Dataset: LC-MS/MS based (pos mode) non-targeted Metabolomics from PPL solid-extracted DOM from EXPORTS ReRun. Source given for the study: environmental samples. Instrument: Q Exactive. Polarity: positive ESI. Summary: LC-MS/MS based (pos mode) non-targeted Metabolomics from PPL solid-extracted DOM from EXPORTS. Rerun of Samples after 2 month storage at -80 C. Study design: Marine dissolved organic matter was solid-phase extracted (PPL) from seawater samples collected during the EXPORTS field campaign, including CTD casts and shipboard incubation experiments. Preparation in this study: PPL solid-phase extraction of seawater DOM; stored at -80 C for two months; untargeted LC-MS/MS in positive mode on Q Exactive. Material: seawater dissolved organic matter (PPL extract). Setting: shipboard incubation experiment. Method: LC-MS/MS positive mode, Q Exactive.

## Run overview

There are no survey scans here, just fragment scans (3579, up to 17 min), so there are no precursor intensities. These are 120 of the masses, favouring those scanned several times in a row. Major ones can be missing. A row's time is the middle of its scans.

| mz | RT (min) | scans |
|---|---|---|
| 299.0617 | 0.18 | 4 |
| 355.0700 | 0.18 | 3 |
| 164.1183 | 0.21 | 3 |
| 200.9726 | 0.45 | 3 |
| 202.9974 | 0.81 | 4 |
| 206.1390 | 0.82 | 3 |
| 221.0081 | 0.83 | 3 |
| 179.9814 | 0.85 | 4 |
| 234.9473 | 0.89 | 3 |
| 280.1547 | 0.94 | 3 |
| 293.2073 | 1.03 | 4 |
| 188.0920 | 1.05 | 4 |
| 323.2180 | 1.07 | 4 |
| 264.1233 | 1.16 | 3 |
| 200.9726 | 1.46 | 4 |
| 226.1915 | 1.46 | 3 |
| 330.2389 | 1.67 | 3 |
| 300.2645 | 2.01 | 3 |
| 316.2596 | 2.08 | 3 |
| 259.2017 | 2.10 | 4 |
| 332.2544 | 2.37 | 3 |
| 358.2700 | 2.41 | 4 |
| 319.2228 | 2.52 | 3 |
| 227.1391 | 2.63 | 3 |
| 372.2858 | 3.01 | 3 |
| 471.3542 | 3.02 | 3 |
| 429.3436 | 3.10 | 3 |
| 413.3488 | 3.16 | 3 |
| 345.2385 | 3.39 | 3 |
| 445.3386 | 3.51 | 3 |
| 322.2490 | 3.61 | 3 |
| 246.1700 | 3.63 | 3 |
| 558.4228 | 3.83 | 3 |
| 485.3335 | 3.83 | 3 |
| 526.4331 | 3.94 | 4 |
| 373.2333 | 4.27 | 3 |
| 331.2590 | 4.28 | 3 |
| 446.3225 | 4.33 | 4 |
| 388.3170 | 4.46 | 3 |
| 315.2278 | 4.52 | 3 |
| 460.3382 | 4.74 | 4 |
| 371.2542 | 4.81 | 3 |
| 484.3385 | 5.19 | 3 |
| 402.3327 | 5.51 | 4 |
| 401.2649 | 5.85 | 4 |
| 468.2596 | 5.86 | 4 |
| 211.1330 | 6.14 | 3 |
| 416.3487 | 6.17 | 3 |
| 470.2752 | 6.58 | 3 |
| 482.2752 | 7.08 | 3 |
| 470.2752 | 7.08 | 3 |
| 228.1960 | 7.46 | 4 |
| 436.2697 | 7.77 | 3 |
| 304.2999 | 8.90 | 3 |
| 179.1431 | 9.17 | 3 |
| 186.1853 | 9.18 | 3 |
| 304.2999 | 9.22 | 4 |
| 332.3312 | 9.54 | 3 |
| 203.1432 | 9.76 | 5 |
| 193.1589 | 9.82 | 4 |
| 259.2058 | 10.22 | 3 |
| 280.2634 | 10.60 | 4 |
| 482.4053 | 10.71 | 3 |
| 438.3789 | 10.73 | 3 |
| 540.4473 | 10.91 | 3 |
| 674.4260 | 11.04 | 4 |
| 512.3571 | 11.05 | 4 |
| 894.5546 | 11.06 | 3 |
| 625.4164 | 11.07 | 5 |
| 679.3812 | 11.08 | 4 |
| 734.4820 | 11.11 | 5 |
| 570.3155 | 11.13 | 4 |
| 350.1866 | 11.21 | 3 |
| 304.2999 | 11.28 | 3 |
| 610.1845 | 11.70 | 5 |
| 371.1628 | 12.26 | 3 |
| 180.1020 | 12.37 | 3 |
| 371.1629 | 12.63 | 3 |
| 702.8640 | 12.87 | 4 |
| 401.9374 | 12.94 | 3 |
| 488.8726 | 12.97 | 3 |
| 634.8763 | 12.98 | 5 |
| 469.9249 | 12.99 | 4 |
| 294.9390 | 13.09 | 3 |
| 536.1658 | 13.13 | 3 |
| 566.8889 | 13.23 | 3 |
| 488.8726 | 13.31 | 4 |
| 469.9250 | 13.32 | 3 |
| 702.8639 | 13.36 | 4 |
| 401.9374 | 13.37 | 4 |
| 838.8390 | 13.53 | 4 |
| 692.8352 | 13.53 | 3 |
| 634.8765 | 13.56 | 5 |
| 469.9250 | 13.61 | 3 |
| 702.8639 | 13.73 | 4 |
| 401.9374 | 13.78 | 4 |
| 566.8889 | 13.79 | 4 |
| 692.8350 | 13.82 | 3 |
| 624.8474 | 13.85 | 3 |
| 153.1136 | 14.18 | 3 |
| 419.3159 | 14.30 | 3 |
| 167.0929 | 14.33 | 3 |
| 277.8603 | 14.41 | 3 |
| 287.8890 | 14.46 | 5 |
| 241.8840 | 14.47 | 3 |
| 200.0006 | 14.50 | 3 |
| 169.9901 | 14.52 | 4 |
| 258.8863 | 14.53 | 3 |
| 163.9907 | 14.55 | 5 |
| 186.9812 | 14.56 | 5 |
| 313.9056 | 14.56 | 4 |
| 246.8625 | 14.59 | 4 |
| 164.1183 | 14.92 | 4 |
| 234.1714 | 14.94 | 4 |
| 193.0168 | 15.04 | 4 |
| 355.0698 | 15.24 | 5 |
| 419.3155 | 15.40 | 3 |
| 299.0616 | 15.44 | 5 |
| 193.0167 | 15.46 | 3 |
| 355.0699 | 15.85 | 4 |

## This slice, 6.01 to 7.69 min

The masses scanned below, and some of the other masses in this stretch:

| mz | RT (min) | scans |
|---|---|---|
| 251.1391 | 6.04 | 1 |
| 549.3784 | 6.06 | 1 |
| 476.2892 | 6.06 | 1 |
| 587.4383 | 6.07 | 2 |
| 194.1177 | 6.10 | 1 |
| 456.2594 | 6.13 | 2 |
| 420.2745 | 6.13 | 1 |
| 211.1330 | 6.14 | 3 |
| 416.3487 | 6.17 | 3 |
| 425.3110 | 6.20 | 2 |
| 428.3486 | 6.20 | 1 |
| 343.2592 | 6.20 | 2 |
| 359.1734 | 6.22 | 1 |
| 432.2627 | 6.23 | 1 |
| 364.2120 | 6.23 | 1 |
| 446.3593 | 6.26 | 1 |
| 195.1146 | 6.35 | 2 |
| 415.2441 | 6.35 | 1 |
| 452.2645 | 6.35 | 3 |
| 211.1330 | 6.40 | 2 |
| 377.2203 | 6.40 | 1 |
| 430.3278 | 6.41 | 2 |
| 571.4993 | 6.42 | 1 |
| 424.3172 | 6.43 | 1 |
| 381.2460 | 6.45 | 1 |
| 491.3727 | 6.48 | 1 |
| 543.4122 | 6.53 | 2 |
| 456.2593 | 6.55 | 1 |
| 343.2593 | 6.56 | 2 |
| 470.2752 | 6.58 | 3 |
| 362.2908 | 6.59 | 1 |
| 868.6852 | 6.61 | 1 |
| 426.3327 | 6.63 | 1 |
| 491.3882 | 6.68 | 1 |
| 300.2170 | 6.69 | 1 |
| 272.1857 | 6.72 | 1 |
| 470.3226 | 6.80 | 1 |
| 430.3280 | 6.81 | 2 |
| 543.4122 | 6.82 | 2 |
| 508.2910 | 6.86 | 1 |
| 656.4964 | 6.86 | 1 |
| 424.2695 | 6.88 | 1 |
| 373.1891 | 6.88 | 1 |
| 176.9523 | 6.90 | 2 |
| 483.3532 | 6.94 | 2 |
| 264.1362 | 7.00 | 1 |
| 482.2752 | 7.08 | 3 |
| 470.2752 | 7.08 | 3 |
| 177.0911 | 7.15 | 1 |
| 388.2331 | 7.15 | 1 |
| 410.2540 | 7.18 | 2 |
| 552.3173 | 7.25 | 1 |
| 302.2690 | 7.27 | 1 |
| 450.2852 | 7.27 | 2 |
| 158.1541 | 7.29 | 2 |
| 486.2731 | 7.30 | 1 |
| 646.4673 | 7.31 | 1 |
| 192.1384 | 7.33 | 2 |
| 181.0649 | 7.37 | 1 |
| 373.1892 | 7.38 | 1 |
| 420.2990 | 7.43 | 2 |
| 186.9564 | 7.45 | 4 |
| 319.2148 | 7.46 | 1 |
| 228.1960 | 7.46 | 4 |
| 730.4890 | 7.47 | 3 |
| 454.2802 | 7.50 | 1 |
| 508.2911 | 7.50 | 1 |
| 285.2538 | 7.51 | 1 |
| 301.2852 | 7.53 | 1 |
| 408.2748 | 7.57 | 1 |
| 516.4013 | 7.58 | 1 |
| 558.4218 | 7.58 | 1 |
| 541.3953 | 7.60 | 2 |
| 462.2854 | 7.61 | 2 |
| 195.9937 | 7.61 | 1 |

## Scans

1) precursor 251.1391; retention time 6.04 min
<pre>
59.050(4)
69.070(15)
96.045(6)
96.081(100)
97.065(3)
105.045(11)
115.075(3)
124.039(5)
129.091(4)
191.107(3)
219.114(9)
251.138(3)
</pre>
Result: [M+H]+ of C13H18N2O3; a weak lead is methyl 6-(pyridine-2-carbonylamino)hexanoate, COC(=O)CCCCCNC(=O)c1ccccn1 or something close to it.
Annotated peaks:
- 69.070 C5H9+
- 96.045 C5H6NO+
- 96.081 C6H10N+
- 105.045 C6H5N2+
- 124.039 C6H6NO2+
- 219.114 C12H15N2O2+ loss of CH4O
- 251.138 C13H19N2O3+ (precursor)
Chance of each structure for C13H18N2O3 [M+H]+:
- methyl 6-(pyridine-2-carbonylamino)hexanoate, COC(=O)CCCCCNC(=O)c1ccccn1 0.41
- not listed 0.59

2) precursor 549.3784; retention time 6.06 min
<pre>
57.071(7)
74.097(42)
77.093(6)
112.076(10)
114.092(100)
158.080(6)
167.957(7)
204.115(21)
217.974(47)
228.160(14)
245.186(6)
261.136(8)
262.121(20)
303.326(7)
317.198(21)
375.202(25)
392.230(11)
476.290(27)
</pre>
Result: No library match. No formula scored well. Low-mass fragments fit 114.092 C6H12NO+, 112.076 C6H10NO+, 74.097 C4H12N+.

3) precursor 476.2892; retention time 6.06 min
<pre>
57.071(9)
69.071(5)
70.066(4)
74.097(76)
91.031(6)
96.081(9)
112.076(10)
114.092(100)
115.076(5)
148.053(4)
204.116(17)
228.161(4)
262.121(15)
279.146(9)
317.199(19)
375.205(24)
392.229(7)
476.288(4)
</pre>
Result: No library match. No formula scored well. Low-mass fragments fit 114.092 C6H12NO+, 112.076 C6H10NO+, 96.081 C6H10N+, 74.097 C4H12N+.

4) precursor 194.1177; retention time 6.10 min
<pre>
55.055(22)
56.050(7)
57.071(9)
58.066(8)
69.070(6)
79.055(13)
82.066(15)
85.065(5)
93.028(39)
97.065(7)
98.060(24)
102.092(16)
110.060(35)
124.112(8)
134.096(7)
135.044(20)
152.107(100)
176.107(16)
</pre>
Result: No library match. No formula scored well. Mass differences fit H2O to 176.107, C2H2O to 152.107, C3H9N to 135.044. Low-mass fragments fit 152.107 C9H14NO+, 134.096 C9H12N+, 124.112 C8H14N+, 110.060 C6H8NO+, 98.060 C5H8NO+, 97.065 C6H9O+, 85.065 C5H9O+, 79.055 C6H7+, 69.070 C5H9+, 58.066 C3H8N+, 57.071 C4H9+, 56.050 C3H6N+.

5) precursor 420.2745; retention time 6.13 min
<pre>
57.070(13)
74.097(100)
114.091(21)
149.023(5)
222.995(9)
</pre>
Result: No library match. Tentative formulas, best first: C24H38NO5+, score 0.88. Under C24H38NO5+: assigned product ions: 149.023 C8H5O3+, 114.091 C6H12NO+, 74.097 C4H12N+, 57.070 C4H9+.

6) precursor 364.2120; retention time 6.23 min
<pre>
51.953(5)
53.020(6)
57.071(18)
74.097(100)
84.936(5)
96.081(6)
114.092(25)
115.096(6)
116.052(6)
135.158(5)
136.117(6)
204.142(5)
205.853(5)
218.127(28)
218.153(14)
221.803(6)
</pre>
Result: Ion formula probably C20H30NO5+.
Annotated peaks:
- 57.071 C4H9+
- 74.097 C4H12N+
- 96.081 C6H10N+
- 114.092 C6H12NO+

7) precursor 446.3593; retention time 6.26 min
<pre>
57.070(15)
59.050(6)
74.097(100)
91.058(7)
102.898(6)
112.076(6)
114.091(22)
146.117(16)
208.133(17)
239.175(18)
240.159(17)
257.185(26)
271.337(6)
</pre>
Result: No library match. Tentative formulas, best first: C23H48N3O5+, score 0.13. Low-mass fragments fit 114.091 C6H12NO+, 112.076 C6H10NO+, 74.097 C4H12N+, 59.050 C3H7O+, 57.070 C4H9+.

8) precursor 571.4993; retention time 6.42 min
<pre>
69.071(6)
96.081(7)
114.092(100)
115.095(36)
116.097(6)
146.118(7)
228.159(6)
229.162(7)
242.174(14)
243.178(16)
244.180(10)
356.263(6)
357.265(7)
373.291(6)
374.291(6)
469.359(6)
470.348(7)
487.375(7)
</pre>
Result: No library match. No formula scored well. Low-mass fragments fit 146.118 C7H16NO2+, 114.092 C6H12NO+, 96.081 C6H10N+, 69.071 C5H9+.

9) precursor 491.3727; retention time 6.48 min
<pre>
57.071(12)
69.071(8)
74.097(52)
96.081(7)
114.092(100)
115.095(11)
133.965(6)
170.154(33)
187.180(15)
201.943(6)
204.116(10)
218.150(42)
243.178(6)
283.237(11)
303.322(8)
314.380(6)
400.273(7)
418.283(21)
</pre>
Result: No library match. No formula scored well. Low-mass fragments fit 170.154 C10H20NO+, 114.092 C6H12NO+, 96.081 C6H10N+, 74.097 C4H12N+.

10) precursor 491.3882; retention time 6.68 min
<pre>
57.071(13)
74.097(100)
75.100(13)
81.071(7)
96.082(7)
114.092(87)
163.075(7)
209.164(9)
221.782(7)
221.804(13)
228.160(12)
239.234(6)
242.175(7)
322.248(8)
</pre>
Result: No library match. No formula scored well. Low-mass fragments fit 114.092 C6H12NO+, 81.071 C6H9+, 74.097 C4H12N+.

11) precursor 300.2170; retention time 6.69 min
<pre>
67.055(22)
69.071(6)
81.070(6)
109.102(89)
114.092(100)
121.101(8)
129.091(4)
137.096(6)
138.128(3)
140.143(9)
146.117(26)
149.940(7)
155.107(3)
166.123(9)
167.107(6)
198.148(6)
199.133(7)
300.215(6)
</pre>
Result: C16H30NO4+; most likely C16H29NO4 as [M+H]+. No structure assigned.
Annotated peaks:
- 67.055 C5H7+
- 69.071 C5H9+
- 81.070 C6H9+
- 109.102 C8H13+
- 114.092 C6H12NO+
- 121.101 C9H13+
- 137.096 C9H13O+
- 140.143 C9H18N+
- 146.117 C7H16NO2+
- 166.123 C10H16NO+
- 167.107 C10H15O2+
- 199.133 C11H19O3+
- 300.215 C16H30NO4+ (precursor)

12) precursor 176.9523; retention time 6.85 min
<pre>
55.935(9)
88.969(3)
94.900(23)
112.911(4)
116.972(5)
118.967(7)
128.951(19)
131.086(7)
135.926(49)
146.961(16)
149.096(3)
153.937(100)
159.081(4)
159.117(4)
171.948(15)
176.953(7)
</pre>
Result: Reads as inorganic or metal-containing ion.

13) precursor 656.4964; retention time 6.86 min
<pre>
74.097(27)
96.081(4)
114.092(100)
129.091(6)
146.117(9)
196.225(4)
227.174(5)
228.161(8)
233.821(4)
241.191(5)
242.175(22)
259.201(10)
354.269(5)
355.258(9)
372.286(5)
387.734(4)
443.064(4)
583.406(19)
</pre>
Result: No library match. No formula scored well. Low-mass fragments fit 146.117 C7H16NO2+, 129.091 C7H13O2+, 114.092 C6H12NO+, 74.097 C4H12N+.

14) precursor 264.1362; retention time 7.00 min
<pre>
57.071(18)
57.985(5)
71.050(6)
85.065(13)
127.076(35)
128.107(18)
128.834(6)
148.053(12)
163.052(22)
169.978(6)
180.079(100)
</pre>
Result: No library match. Tentative formulas, best first: C11H23NO4P+, score 0.08. Low-mass fragments fit 128.107 C7H14NO+, 127.076 C7H11O2+, 85.065 C5H9O+.

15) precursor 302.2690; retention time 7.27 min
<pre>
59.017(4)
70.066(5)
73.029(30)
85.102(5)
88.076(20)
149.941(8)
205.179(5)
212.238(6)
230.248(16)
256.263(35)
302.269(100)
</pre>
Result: C17H36NO3+; most likely C17H35NO3 as [M+H]+. No structure assigned.
Annotated peaks:
- 70.066 C4H8N+
- 73.029 C3H5O2+
- 85.102 C6H13+
- 88.076 C4H10NO+
- 212.238 C14H30N+ loss of C3H6O3
- 230.248 C14H32NO+ loss of C3H4O2
- 256.263 C16H34NO+ loss of CH2O2
- 302.269 C17H36NO3+ (precursor)

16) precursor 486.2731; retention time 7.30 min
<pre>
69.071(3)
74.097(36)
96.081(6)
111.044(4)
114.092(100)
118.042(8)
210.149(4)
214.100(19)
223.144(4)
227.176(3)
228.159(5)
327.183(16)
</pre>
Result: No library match. No formula scored well. Low-mass fragments fit 114.092 C6H12NO+, 96.081 C6H10N+, 74.097 C4H12N+.

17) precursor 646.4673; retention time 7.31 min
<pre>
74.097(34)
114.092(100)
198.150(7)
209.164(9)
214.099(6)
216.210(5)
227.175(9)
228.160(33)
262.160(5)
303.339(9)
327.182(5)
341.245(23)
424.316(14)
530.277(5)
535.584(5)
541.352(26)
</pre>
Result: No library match. No formula scored well. Low-mass fragments fit 114.092 C6H12NO+, 74.097 C4H12N+.

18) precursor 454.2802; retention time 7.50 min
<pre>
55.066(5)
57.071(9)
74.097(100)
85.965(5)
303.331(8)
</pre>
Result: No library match. Tentative formulas, best first: C24H40NO7+, score 0.27. Low-mass fragments fit 74.097 C4H12N+.

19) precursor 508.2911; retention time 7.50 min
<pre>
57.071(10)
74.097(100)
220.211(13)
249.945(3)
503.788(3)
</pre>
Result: Ion formula probably C27H42NO8+.
Annotated peaks:
- 57.071 C4H9+
- 74.097 C4H12N+

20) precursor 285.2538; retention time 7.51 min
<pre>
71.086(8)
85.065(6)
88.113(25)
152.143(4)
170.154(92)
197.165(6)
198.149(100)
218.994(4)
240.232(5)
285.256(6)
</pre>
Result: Tentatively N,N'-dipentylhexanediamide, CCCCCNC(=O)CCCCC(=O)NCCCCC (C16H32N2O2, [M+H]+). Likely class: Fatty Acyls.
Annotated peaks:
- 71.086 C5H11+
- 85.065 C5H9O+
- 88.113 C5H14N+
- 170.154 C10H20NO+
- 197.165 C11H21N2O+ loss of C5H12O
- 198.149 C11H20NO2+ loss of C5H13N
- 240.232 C15H30NO+ loss of CH3NO
- 285.256 C16H33N2O2+ (precursor)
Chance of each structure for C16H32N2O2 [M+H]+:
- N,N'-dipentylhexanediamide, CCCCCNC(=O)CCCCC(=O)NCCCCC 0.59
- N,N'-bis(3-methylbutyl)hexanediamide, CC(C)CCNC(=O)CCCCC(=O)NCCC(C)C 0.06
- not listed 0.35

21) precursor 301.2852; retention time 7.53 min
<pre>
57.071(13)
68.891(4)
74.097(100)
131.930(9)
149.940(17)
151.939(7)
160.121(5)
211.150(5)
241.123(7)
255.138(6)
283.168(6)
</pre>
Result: Ion formula probably C17H37N2O2+. A better scan would help confirm this.
Annotated peaks:
- 57.071 C4H9+
- 74.097 C4H12N+

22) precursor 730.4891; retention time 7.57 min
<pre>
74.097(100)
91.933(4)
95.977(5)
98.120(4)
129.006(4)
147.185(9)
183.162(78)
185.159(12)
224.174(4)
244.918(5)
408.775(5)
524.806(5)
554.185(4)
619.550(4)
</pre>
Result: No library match. Tentative formulas, best first: C42H68NO9+, score 0.47. Low-mass fragments fit 74.097 C4H12N+.

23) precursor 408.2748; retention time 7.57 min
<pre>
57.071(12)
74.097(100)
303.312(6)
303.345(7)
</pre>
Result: Ion formula probably C23H38NO5+. A better scan would help confirm this.
Annotated peaks:
- 57.071 C4H9+
- 74.097 C4H12N+

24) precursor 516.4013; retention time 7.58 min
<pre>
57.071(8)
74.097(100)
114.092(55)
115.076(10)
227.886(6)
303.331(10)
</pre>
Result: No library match. Tentative formulas, best first: C27H54N3O6+, score 0.39. Low-mass fragments fit 115.076 C6H11O2+, 114.092 C6H12NO+, 74.097 C4H12N+.

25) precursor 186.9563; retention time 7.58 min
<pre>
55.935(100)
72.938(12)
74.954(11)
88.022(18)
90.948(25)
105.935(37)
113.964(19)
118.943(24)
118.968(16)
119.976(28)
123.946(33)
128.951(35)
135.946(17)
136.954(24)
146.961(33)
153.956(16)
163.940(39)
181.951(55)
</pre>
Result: Reads as inorganic or metal-containing ion.

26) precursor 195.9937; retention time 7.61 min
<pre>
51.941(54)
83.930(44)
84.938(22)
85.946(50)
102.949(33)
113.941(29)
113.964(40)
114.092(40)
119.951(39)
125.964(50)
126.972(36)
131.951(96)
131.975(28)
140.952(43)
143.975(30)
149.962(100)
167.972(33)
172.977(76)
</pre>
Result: Reads as inorganic or metal-containing ion.

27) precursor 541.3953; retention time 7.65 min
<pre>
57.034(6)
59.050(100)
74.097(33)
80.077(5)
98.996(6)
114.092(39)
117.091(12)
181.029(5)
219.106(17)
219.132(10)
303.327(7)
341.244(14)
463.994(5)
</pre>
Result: Ion formula C27H57O10+; adduct and structure open. A better scan would help confirm this. Some main peaks are unassigned, so the spectrum may be mixed.

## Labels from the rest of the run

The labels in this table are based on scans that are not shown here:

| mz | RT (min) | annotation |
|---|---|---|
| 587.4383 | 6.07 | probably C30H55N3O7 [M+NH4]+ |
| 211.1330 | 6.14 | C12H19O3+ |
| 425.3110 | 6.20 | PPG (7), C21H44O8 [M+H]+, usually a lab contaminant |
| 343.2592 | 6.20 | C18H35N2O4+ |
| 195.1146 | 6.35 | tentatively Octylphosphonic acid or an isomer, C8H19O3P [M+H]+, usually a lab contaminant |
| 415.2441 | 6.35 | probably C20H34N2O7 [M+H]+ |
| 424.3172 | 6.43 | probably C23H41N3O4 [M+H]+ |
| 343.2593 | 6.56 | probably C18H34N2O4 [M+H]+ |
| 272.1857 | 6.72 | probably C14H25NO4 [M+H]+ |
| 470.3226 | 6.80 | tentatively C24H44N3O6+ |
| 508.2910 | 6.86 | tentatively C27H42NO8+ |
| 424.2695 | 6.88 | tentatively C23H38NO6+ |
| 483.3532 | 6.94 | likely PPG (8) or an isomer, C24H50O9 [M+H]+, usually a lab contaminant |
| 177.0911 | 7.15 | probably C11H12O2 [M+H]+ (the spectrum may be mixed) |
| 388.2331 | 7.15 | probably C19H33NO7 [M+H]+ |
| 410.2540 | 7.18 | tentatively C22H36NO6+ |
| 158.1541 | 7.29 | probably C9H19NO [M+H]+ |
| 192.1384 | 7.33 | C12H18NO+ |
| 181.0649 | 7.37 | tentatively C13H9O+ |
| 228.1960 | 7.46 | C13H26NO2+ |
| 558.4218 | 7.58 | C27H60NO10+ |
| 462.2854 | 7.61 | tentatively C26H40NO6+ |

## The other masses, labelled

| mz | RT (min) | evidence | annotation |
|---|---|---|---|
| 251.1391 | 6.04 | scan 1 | tentatively methyl 6-(pyridine-2-carbonylamino)hexanoate or an isomer, C13H18N2O3 [M+H]+ |
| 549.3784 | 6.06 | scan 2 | not assigned |
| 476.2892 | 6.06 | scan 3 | not assigned |
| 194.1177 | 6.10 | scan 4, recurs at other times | not assigned (perhaps background, or a peak's tail) |
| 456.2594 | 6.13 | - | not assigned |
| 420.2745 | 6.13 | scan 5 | not assigned |
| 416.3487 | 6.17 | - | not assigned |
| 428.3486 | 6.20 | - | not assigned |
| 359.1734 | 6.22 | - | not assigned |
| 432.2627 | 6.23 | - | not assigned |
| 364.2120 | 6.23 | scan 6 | tentatively C20H30NO5+ |
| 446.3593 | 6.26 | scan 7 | not assigned |
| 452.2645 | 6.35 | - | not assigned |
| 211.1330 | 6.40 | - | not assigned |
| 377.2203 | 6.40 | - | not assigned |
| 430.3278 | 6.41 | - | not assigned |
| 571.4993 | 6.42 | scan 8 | not assigned |
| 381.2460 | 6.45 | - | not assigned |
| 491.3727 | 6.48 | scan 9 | not assigned |
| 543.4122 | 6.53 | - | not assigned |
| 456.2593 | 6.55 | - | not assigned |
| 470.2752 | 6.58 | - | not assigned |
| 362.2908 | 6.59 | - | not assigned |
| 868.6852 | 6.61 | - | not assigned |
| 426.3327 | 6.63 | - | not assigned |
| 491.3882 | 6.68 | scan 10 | not assigned |
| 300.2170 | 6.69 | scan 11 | probably C16H29NO4 [M+H]+ |
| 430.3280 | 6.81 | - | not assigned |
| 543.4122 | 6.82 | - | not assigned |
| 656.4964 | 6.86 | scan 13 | not assigned |
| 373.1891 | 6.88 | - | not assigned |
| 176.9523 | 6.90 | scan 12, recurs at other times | probably an inorganic or metal-containing ion (perhaps background, or a peak's tail) |
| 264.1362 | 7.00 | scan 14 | not assigned |
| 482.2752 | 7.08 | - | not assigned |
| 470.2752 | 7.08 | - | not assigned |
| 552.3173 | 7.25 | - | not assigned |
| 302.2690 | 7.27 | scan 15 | probably C17H35NO3 [M+H]+ |
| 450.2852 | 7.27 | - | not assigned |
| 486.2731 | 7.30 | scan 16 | not assigned |
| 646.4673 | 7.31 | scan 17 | not assigned |
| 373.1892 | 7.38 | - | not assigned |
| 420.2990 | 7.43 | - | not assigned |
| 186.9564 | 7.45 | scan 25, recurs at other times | probably an inorganic or metal-containing ion (perhaps background, or a peak's tail) |
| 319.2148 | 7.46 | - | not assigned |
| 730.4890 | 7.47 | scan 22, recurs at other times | not assigned (perhaps background, or a peak's tail) |
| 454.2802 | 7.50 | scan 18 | not assigned |
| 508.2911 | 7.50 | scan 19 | tentatively C27H42NO8+ |
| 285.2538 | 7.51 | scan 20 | tentatively N,N'-dipentylhexanediamide, C16H32N2O2 [M+H]+, usually a lab contaminant |
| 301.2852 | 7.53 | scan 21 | tentatively C17H37N2O2+ |
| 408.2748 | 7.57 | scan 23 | tentatively C23H38NO5+ |
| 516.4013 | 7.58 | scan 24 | not assigned |
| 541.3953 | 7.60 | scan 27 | probably C27H57O10+ (the spectrum may be mixed) |
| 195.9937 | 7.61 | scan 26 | probably an inorganic or metal-containing ion |